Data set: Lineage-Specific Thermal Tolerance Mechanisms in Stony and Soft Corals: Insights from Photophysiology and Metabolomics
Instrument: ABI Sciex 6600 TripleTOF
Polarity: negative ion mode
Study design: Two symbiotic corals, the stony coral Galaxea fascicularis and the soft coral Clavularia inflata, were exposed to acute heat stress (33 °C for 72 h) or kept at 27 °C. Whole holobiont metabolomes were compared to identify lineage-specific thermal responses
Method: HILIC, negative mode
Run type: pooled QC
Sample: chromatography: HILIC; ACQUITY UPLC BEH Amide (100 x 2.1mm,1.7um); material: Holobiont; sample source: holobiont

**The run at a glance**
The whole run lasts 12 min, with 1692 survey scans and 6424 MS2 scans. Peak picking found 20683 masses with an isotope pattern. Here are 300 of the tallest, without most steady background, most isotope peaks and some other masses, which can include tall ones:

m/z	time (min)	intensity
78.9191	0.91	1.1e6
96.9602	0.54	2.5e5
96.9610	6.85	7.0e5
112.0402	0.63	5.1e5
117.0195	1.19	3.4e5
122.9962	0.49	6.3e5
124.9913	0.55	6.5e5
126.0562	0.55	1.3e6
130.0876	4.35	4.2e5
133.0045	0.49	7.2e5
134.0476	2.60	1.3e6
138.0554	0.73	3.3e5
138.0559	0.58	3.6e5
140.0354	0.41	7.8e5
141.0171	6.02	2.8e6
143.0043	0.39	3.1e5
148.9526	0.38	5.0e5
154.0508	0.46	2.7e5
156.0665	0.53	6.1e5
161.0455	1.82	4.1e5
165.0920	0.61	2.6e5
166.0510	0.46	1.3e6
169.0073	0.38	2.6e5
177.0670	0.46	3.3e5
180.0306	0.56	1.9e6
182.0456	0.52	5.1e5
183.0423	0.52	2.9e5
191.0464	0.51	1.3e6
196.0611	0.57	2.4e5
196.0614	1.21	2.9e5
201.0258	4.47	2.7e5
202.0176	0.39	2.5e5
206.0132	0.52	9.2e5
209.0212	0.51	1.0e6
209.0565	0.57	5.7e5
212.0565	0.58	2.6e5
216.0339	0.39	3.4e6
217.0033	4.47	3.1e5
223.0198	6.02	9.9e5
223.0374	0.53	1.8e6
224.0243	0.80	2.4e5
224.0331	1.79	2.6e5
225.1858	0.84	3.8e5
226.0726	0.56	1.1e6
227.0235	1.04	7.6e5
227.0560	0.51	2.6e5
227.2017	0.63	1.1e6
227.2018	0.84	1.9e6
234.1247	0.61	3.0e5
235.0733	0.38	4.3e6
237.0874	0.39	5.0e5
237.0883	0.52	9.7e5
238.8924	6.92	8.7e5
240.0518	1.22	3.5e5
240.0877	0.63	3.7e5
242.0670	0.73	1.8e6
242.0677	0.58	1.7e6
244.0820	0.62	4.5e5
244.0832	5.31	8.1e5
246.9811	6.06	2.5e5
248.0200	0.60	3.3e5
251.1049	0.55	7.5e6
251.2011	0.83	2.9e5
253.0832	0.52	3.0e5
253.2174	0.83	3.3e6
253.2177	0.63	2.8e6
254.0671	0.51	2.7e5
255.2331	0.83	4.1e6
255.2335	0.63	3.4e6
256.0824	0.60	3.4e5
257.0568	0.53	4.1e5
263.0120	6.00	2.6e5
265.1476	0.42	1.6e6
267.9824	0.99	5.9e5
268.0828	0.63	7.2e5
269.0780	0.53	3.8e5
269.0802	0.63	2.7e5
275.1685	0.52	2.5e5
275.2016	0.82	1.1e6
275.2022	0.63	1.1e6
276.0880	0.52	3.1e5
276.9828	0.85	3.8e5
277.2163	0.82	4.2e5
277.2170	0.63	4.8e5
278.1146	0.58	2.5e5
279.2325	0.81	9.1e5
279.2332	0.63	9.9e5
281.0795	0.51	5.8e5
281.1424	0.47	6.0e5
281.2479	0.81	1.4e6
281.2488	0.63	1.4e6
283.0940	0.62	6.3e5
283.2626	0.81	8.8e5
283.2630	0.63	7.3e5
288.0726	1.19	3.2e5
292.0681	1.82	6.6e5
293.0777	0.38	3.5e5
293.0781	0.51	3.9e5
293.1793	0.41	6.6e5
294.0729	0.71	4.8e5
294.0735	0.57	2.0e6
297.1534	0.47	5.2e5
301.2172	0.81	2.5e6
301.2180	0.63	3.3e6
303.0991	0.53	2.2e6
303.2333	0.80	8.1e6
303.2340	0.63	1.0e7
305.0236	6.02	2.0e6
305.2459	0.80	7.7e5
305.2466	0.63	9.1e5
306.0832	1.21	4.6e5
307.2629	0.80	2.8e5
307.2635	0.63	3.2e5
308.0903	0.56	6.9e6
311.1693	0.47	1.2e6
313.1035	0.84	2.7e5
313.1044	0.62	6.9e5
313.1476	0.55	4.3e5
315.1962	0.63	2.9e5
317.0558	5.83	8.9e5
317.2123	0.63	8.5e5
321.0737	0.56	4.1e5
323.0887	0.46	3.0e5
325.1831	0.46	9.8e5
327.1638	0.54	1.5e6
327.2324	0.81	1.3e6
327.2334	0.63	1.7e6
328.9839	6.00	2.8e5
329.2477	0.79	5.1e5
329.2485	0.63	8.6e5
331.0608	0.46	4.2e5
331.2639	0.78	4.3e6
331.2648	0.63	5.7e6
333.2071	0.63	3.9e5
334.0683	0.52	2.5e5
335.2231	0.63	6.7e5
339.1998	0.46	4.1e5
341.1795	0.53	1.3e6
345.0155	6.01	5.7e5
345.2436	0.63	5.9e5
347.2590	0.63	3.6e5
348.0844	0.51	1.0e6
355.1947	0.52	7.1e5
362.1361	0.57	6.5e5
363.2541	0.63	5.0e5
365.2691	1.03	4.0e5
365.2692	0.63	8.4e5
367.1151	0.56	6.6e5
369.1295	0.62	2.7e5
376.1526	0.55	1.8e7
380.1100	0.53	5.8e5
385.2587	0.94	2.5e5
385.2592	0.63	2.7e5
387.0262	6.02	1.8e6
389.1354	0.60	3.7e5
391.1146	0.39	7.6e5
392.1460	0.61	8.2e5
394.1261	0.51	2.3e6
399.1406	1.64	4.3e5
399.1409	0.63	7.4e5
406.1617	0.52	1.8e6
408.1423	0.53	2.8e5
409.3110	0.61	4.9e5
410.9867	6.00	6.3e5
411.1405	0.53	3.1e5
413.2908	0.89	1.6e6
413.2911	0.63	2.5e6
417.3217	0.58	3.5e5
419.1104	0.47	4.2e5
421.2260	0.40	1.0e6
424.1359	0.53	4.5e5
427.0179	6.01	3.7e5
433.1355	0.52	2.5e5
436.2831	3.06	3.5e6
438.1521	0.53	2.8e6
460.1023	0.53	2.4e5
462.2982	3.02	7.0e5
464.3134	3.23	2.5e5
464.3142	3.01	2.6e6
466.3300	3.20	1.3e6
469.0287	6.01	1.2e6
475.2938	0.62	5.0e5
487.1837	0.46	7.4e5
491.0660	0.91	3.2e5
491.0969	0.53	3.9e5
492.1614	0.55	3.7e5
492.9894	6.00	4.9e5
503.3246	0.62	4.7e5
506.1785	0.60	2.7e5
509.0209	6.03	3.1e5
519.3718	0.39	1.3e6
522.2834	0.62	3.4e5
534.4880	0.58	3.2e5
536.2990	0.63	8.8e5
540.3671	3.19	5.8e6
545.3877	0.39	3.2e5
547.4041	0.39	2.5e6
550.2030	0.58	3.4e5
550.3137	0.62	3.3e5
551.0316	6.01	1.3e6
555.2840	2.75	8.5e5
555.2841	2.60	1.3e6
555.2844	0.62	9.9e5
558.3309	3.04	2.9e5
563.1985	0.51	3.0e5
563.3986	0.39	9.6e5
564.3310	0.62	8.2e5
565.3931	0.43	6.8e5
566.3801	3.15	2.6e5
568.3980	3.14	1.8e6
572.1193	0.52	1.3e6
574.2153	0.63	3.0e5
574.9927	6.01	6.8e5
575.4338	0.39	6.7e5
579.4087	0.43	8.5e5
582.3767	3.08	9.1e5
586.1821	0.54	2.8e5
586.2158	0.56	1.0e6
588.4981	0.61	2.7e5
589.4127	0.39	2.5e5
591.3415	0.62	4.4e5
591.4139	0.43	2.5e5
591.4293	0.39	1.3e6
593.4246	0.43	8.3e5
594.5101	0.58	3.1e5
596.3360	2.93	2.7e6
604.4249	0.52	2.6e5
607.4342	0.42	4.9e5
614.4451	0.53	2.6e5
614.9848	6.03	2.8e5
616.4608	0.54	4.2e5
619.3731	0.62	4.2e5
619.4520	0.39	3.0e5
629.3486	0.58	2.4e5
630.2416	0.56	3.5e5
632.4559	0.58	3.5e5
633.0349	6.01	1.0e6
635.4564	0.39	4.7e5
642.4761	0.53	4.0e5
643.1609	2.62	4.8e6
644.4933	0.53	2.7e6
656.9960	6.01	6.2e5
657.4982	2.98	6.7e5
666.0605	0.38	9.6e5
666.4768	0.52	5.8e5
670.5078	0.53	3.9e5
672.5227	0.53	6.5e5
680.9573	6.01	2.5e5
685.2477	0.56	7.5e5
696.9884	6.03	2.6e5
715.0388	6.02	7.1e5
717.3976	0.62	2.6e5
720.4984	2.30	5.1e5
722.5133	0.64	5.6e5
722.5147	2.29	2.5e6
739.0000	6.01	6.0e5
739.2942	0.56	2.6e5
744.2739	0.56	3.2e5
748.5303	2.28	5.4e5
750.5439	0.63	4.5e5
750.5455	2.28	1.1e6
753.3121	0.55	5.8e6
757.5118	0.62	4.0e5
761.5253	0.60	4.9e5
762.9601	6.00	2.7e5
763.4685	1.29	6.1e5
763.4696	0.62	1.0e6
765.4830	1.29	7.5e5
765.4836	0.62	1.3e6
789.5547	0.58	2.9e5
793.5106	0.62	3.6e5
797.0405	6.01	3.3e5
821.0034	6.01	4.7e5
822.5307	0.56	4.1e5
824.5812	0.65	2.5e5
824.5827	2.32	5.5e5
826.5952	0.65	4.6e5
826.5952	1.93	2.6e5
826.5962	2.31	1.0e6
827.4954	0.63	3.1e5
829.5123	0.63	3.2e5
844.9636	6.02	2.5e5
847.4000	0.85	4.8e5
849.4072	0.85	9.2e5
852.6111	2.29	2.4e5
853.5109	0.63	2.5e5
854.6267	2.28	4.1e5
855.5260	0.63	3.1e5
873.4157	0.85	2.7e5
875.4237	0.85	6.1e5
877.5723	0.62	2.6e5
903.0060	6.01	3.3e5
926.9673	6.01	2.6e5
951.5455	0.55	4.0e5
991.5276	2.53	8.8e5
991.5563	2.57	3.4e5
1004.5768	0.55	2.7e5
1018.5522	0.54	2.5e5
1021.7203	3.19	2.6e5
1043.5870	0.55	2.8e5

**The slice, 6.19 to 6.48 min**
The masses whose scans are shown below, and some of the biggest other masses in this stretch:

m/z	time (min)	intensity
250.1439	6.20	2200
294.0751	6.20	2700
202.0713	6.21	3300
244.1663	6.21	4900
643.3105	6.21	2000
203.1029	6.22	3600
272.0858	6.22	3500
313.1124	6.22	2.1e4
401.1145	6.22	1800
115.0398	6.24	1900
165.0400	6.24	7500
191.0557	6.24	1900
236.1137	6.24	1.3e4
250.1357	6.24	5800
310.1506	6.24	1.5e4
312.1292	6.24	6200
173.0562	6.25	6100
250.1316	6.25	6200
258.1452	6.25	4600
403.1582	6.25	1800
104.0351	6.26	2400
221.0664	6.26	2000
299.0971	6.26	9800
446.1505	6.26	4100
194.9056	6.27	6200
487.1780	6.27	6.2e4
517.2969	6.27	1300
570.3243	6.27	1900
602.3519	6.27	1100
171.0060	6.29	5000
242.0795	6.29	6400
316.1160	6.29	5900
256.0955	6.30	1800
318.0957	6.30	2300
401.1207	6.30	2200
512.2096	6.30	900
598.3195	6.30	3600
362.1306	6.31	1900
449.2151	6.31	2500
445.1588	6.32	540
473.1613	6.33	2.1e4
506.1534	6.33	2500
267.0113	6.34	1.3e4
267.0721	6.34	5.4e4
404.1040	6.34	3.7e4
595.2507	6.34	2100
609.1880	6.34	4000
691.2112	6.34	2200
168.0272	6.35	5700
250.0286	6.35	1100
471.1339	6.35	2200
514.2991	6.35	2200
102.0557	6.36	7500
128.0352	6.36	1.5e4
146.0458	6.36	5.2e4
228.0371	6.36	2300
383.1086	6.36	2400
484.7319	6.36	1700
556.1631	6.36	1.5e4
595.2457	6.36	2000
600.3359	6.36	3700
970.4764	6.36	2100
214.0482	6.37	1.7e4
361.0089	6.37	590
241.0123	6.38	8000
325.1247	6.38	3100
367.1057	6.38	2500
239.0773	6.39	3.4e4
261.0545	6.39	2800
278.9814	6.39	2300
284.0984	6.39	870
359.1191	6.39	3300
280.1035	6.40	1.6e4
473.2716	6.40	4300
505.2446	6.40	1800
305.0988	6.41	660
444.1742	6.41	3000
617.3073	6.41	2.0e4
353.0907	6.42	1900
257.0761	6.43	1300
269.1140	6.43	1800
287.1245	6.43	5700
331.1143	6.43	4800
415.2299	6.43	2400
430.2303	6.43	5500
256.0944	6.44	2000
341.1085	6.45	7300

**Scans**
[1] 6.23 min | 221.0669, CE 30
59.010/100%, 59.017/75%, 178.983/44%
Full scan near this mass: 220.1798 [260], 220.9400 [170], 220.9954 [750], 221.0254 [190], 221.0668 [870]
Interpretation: Ion formula probably C8H13O7-. A better scan would help confirm this. Some main peaks are unassigned, so the spectrum may be mixed. The spectrum may be mixed.

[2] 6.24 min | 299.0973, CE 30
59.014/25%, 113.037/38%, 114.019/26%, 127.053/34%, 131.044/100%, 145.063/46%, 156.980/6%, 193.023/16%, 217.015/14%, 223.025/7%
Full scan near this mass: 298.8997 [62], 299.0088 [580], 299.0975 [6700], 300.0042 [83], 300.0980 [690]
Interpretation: Ion formula probably C10H19O10-. Another ion of the same compound would help confirm this. Some main peaks are unassigned, so the spectrum may be mixed.

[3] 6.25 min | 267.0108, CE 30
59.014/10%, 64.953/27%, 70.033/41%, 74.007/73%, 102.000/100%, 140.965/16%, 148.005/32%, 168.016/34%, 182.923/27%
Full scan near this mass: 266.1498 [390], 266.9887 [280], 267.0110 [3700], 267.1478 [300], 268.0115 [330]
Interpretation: Ion C7H11N2O5S2-, likely [M-H]- of C7H12N2O5S2; structure open. (p = 0.94).
Peak assignments:
m/z 168.016 C4H10NO2S2- loss of C3HNO3
m/z 74.007 C2H4NS-
m/z 64.953 HS2-
m/z 59.014 C2H3O2-
Chance of each structure for C7H12N2O5S2 [M-H]-:
0.17 NC(CSSCC(NC=O)C(=O)O)C(=O)O (in silico)
0.05 NC(CSSCC(N)(C=O)C(=O)O)C(=O)O
0.04 NC(CSSC(C=O)C(N)C(=O)O)C(=O)O
0.74 other

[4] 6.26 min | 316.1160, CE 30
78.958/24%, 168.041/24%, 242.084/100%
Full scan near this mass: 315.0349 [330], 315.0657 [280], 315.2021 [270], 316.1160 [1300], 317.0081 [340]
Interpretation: Composition C10H23NO8P-; not identified further. A better scan would help confirm this. Some main peaks are unassigned, so the spectrum may be mixed.

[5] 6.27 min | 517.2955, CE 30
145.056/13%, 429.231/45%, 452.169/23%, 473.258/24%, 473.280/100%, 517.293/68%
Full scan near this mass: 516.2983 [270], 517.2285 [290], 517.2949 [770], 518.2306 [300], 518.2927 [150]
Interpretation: Ion formula probably C22H41N6O8-. Another ion of the same compound would help confirm this. (p = 0.66).
Peak assignments:
m/z 517.293 C22H41N6O8- (precursor)
m/z 473.258 C21H37N4O8- loss of CH4N2
m/z 429.231 C19H33N4O7- loss of C3H8N2O

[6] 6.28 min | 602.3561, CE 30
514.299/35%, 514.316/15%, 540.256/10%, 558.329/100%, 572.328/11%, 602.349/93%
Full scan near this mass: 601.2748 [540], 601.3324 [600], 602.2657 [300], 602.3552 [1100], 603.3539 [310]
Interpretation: Ion C31H48N5O7-, likely [M-H]- of C31H49N5O7; structure open. (p = 0.70).
Peak assignments:
m/z 602.349 C31H48N5O7- (precursor)
m/z 558.329 C29H44N5O6- loss of C2H4O
m/z 514.299 C27H40N5O5- loss of C4H8O2
Chance of each structure for C31H49N5O7 [M-H]-:
0.28 Seongsanamide F, CCC(C)C1NC(=O)C(CC(C)C)NC(=O)C(CC(C)C)NC(=O)C(C(C)O)NC(=O)C(Cc2ccc(O)cc2)NC1=O
0.72 other

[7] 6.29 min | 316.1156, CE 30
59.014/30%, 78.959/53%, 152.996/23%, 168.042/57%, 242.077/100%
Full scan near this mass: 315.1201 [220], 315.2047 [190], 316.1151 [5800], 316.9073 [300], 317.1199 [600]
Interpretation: Composition C10H23NO8P-; not identified further. (p = 1.00). Likely class: Glycerophospholipids.
Peak assignments:
m/z 168.042 C4H11NO4P-
m/z 152.996 C3H6O5P-
m/z 78.959 O3P-
m/z 59.014 C2H3O2-

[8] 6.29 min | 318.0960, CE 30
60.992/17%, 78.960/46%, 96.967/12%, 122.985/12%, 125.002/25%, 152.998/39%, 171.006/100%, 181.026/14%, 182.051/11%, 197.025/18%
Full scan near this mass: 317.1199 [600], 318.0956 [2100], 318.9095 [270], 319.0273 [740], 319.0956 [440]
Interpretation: Ranked ion formulas (unconfirmed): C9H21NO9P-, score 0.11.

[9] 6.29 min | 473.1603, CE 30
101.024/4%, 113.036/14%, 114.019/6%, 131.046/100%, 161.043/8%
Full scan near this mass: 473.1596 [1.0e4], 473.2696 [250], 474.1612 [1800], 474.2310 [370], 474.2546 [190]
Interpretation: Ranked ion formulas (unconfirmed): C20H29N2O9S-, score 0.08. Fragments with one fitting formula: 114.019 C4H4NO3-.

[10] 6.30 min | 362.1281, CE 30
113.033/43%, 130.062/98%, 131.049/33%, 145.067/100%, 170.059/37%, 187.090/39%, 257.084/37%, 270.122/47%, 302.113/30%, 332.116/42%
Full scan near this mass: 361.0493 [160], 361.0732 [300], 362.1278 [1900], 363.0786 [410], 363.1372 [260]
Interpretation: Precursor loses CH2O to 332.116.

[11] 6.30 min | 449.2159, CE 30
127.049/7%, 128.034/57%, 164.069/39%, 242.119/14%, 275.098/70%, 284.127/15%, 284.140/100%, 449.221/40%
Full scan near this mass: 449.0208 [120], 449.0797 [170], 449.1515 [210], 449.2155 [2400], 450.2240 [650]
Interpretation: Unassigned.

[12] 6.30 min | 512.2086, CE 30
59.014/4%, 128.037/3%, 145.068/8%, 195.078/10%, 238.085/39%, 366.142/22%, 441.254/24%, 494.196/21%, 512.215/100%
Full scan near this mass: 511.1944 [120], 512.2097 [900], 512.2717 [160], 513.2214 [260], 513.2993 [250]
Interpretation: Precursor loses H2O to 494.196. Fragments with one fitting formula: 59.014 C2H3O2-.

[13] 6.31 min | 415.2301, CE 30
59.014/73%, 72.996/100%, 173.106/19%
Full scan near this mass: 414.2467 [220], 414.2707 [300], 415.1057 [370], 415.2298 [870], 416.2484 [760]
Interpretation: Composition C17H31N6O6-; not identified further. A better scan would help confirm this. Some main peaks are unassigned, so the spectrum may be mixed. The spectrum may be mixed.

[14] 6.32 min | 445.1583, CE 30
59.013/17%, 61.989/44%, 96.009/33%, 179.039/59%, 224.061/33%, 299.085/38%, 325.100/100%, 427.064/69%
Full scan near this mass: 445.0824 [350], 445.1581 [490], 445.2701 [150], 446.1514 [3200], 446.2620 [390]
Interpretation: Fragments with one fitting formula: 96.009 C4H2NO2-, 59.013 C2H3O2-. The spectrum may be mixed.

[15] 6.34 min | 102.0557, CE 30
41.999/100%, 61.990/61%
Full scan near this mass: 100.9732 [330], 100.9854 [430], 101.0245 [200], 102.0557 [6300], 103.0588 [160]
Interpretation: Ion formula probably C4H8NO2-. May be an in-source fragment. (p = 0.67).
Peak assignments:
m/z 41.999 CNO- loss of C3H8O

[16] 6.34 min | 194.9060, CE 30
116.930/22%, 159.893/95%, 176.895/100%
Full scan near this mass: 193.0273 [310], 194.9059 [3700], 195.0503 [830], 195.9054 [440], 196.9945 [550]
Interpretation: Reads as inorganic or metal-containing ion. (p = 0.80)

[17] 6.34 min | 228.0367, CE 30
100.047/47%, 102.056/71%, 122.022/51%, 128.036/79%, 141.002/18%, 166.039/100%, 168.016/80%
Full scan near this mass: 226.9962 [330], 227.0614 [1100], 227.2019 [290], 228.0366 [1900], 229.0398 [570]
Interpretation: Precursor loses C2H4O2 to 168.016.

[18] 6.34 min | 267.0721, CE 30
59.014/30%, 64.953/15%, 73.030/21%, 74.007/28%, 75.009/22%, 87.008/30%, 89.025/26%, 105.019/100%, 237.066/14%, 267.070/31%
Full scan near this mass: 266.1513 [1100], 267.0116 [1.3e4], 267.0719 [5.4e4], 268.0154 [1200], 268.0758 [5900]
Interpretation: Ion C9H15O9-, likely [M-H]- of C9H16O9; structure open. (p = 0.99).
Peak assignments:
m/z 267.070 C9H15O9- (precursor)
m/z 105.019 C3H5O4-
m/z 89.025 C3H5O3-
m/z 87.008 C3H3O3-
m/z 75.009 C2H3O3-
m/z 73.030 C3H5O2-
m/z 59.014 C2H3O2-

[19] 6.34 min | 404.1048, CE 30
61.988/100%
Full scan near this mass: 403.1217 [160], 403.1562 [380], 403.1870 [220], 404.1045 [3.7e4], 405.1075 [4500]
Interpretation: Ion formula probably C12H22NO14-. (p = 0.51)

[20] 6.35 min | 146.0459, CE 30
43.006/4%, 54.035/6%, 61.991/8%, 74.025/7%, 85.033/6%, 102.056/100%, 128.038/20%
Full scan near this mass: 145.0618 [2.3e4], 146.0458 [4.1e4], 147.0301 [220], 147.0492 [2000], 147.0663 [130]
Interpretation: C5H9NO4, seen as [M-H]-. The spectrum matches glutamic acid, NC(CCC(=O)O)C(=O)O (MSI level 2).
Peak assignments:
m/z 102.056 C4H8NO2- loss of CO2
m/z 74.025 C2H4NO2- glycinate

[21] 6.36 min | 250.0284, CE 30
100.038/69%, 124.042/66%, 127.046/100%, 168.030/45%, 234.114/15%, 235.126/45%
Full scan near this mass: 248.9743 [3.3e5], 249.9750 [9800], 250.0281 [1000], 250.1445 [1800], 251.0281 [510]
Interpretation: Reads as salt cluster ion (C7H10NO6Na2-). A better scan would help confirm this. (p = 0.95) The spectrum may be mixed.

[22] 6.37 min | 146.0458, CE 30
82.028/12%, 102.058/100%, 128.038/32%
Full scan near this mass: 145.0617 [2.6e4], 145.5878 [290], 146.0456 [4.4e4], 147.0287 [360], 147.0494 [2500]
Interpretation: Composition C5H8NO4-; not identified further. A better scan would help confirm this.

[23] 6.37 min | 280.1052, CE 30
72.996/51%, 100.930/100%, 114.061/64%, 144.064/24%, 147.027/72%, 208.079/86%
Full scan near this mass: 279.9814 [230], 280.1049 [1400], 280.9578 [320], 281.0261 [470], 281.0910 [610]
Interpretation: Composition C10H18NO8-; not identified further. A better scan would help confirm this. Some main peaks are unassigned, so the spectrum may be mixed.

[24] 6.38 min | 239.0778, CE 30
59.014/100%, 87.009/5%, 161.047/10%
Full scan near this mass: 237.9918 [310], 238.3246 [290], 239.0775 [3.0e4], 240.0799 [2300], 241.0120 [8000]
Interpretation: Composition C8H15O8-; not identified further. (p = 1.00).
Peak assignments:
m/z 87.009 C3H3O3-
m/z 59.014 C2H3O2-
Chance of each structure for C6H12O6 [M+CH3COO]-:
0.30 myo-Inositol, OC1C(O)C(O)C(O)C(O)C1O
0.70 other

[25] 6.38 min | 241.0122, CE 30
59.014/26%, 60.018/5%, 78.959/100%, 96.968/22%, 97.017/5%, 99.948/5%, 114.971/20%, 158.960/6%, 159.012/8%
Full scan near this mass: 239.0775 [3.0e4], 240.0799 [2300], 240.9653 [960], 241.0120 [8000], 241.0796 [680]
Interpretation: Ion C6H10O8P-, likely [M-H]- of C6H11O8P; structure open. (p = 0.82).
Peak assignments:
m/z 96.968 H2O4P-
m/z 78.959 O3P-
m/z 59.014 C2H3O2-

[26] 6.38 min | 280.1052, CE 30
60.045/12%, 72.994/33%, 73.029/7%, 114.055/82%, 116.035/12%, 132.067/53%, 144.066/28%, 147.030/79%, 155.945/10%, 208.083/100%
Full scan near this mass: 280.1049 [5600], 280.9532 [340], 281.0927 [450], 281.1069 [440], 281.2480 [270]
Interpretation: Composition C10H18NO8-; not identified further. (p = 0.97).
Peak assignments:
m/z 208.083 C7H14NO6- loss of C3H4O2
m/z 147.030 C5H7O5-
m/z 144.066 C6H10NO3-
m/z 132.067 C5H10NO3-
m/z 116.035 C4H6NO3-
m/z 114.055 C5H8NO2-
m/z 73.029 C3H5O2-
m/z 72.994 C2HO3-
m/z 60.045 C2H6NO-

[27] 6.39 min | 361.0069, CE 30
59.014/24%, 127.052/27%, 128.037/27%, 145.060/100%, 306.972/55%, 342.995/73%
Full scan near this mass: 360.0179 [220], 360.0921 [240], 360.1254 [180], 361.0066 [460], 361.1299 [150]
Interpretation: Precursor loses H2O to 342.995, 3 H2O to 306.972. Fragments with one fitting formula: 59.014 C2H3O2-.

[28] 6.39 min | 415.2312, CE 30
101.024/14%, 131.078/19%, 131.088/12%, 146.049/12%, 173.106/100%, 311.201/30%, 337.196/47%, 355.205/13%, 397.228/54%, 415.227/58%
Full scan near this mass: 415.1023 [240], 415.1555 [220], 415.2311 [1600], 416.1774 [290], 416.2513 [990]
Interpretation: Ion C17H31N6O6-, likely [M-H]- of C17H32N6O6; structure open. A better scan would help confirm this. (p = 0.93).
Peak assignments:
m/z 415.227 C17H31N6O6- (precursor)
m/z 311.201 C10H27N6O5-
m/z 131.088 C10H11-
m/z 101.024 C4H5O3-

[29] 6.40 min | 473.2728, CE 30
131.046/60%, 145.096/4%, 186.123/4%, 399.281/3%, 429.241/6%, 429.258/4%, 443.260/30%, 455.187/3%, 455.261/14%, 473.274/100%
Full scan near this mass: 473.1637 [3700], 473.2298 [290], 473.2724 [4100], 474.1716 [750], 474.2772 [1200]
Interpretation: Precursor loses H2O to 455.261, CH2O to 443.260.

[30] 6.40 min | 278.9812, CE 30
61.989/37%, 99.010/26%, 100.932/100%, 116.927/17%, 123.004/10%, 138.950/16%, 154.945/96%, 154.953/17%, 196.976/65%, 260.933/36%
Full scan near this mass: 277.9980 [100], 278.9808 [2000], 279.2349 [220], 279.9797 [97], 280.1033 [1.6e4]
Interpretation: Reads as inorganic or metal-containing ion. A better scan would help confirm this. (p = 0.78)

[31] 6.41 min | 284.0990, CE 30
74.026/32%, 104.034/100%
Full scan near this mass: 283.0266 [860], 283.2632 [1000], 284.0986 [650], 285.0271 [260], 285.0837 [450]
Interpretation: Ion C9H18NO9-, likely [M-H]- of C9H19NO9; structure open. (p = 0.84) The spectrum may be mixed.
Peak assignments:
m/z 104.034 C3H6NO3-
m/z 74.026 C2H4NO2-
Chance of each structure:
0.16 NC(CO)C(=O)OC(O)C(O)C(O)C(O)C(O)CO as [M-H]- (in silico)
0.07 NC(CO)C(=O)OCC(O)C(O)C(O)CO as [M+HCOO]-
0.77 other

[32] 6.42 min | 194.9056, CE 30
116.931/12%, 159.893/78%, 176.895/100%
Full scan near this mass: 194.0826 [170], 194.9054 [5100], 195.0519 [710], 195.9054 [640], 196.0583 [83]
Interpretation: Reads as inorganic or metal-containing ion. (p = 0.80)

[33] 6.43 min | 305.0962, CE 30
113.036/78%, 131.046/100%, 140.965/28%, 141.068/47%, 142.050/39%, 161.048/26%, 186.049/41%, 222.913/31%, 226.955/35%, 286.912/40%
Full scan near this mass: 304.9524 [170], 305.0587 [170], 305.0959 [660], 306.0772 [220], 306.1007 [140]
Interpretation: Ranked ion formulas (unconfirmed): C15H17N2O3S-, score 0.57. The first would be C15H18N2O3S as [M-H]-. If C15H17N2O3S-: fragments: 142.050 C6H8NO3-, 141.068 C6H9N2O2-, 131.046 C4H7N2O3-, 113.036 C4H5N2O2-. The spectrum may be mixed.

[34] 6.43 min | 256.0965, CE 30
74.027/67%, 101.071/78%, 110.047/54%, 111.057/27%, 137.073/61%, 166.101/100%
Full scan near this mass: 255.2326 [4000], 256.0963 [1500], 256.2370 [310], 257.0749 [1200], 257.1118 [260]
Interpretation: Composition C8H19NO6P-; not identified further. A better scan would help confirm this.

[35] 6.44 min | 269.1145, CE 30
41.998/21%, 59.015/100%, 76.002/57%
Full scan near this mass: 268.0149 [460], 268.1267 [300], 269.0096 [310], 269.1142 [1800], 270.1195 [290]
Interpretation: Ion formula probably C12H17N2O5-. (p = 0.51).
Peak assignments:
m/z 59.015 C2H3O2-
m/z 41.998 CNO-

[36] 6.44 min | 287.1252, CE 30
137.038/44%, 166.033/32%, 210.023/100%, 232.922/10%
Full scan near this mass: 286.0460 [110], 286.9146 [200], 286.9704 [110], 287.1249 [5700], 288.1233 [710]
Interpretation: Ion formula probably C12H19N2O6-. Another ion of the same compound would help confirm this. Some main peaks are unassigned, so the spectrum may be mixed.

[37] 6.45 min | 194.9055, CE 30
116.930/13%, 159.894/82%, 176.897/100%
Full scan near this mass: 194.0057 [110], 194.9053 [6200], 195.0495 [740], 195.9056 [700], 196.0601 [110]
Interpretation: Reads as inorganic or metal-containing ion. (p = 0.80)

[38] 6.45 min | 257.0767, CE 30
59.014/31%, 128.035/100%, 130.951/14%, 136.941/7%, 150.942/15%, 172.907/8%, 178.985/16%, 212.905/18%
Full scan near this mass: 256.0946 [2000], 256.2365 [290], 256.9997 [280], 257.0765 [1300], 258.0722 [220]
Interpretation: The ion at 128.035 would be the monomer if this is a proton-bound dimer. Ranked ion formulas (unconfirmed): C10H13N2O6-, score 0.25. Precursor loses C5H7NO3 to 128.035. Fragments with one fitting formula: 59.014 C2H3O2-.

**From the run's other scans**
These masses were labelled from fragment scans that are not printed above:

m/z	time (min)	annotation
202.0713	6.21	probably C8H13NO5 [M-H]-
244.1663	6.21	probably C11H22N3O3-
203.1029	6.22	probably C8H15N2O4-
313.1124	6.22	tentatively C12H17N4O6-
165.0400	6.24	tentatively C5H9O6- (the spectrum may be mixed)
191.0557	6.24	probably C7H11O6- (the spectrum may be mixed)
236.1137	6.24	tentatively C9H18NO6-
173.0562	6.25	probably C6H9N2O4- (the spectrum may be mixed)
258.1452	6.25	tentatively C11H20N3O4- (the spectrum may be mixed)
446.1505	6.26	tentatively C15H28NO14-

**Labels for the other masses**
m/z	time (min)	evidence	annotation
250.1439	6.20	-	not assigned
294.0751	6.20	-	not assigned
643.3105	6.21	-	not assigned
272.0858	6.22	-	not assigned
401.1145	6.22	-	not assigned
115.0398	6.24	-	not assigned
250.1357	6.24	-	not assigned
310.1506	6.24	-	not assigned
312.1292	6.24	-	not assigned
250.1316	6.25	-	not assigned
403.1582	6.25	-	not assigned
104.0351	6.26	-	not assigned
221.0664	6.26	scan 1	tentatively C8H13O7- (the spectrum may be mixed)
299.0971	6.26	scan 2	tentatively C10H19O10- (the spectrum may be mixed)
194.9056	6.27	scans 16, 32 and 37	probably an inorganic or metal-containing ion
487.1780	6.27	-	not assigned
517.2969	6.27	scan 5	tentatively C22H41N6O8-
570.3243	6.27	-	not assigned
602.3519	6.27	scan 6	probably C31H49N5O7 [M-H]-
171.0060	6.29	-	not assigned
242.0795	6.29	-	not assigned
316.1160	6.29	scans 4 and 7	probably C10H23NO8P- (the spectrum may be mixed)
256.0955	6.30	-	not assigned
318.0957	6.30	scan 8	not assigned
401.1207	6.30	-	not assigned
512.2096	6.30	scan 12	not assigned
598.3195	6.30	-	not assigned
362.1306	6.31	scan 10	not assigned
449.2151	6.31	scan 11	not assigned
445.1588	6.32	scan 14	not assigned
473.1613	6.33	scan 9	not assigned
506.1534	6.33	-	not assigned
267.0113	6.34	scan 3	probably C7H12N2O5S2 [M-H]-
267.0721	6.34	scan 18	probably C9H16O9 [M-H]-
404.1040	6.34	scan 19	tentatively C12H22NO14-
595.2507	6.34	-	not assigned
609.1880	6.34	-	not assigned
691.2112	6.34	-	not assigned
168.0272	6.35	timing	probably [M+Na-2H]- of the molecule that gives 146.0458 (putatively glutamic acid)
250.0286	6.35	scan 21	probably a salt cluster ion
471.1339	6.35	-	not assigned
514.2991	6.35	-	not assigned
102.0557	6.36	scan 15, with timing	C4H8NO2-, probably an in-source fragment of the molecule that gives 146.0458 (putatively glutamic acid)
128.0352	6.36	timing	probably [M-H-H2O]- of the molecule that gives 146.0458 (putatively glutamic acid)
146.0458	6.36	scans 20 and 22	putatively glutamic acid, C5H9NO4 [M-H]-
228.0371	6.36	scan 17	not assigned
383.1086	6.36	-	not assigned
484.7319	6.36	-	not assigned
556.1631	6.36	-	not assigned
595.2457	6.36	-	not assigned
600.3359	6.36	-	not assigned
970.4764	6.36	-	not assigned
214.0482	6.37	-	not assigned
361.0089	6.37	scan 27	not assigned
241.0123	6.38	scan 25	probably C6H11O8P [M-H]-
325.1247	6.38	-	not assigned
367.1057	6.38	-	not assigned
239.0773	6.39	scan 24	C8H15O8-
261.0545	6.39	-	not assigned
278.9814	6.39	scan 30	probably an inorganic or metal-containing ion
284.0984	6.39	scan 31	probably C9H19NO9 [M-H]- (the spectrum may be mixed)
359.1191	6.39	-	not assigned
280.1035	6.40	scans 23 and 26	probably C10H18NO8- (the spectrum may be mixed)
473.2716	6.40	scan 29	not assigned
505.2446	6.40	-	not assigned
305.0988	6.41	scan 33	not assigned
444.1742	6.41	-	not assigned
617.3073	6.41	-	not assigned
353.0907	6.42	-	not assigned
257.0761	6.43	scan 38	not assigned
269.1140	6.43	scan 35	tentatively C12H17N2O5-
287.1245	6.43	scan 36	tentatively C12H19N2O6- (the spectrum may be mixed)
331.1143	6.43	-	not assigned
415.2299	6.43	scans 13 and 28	probably C17H32N6O6 [M-H]-
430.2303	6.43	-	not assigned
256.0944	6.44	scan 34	probably C8H19NO6P-
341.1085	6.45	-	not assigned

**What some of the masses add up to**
- At 6.36 min, 4 masses probably come from one molecule, putatively glutamic acid (C5H9NO4): 146.0458 [M-H]-, 168.0272 [M+Na-2H]-, 128.0352 [M-H-H2O]- and 102.0557 fragment.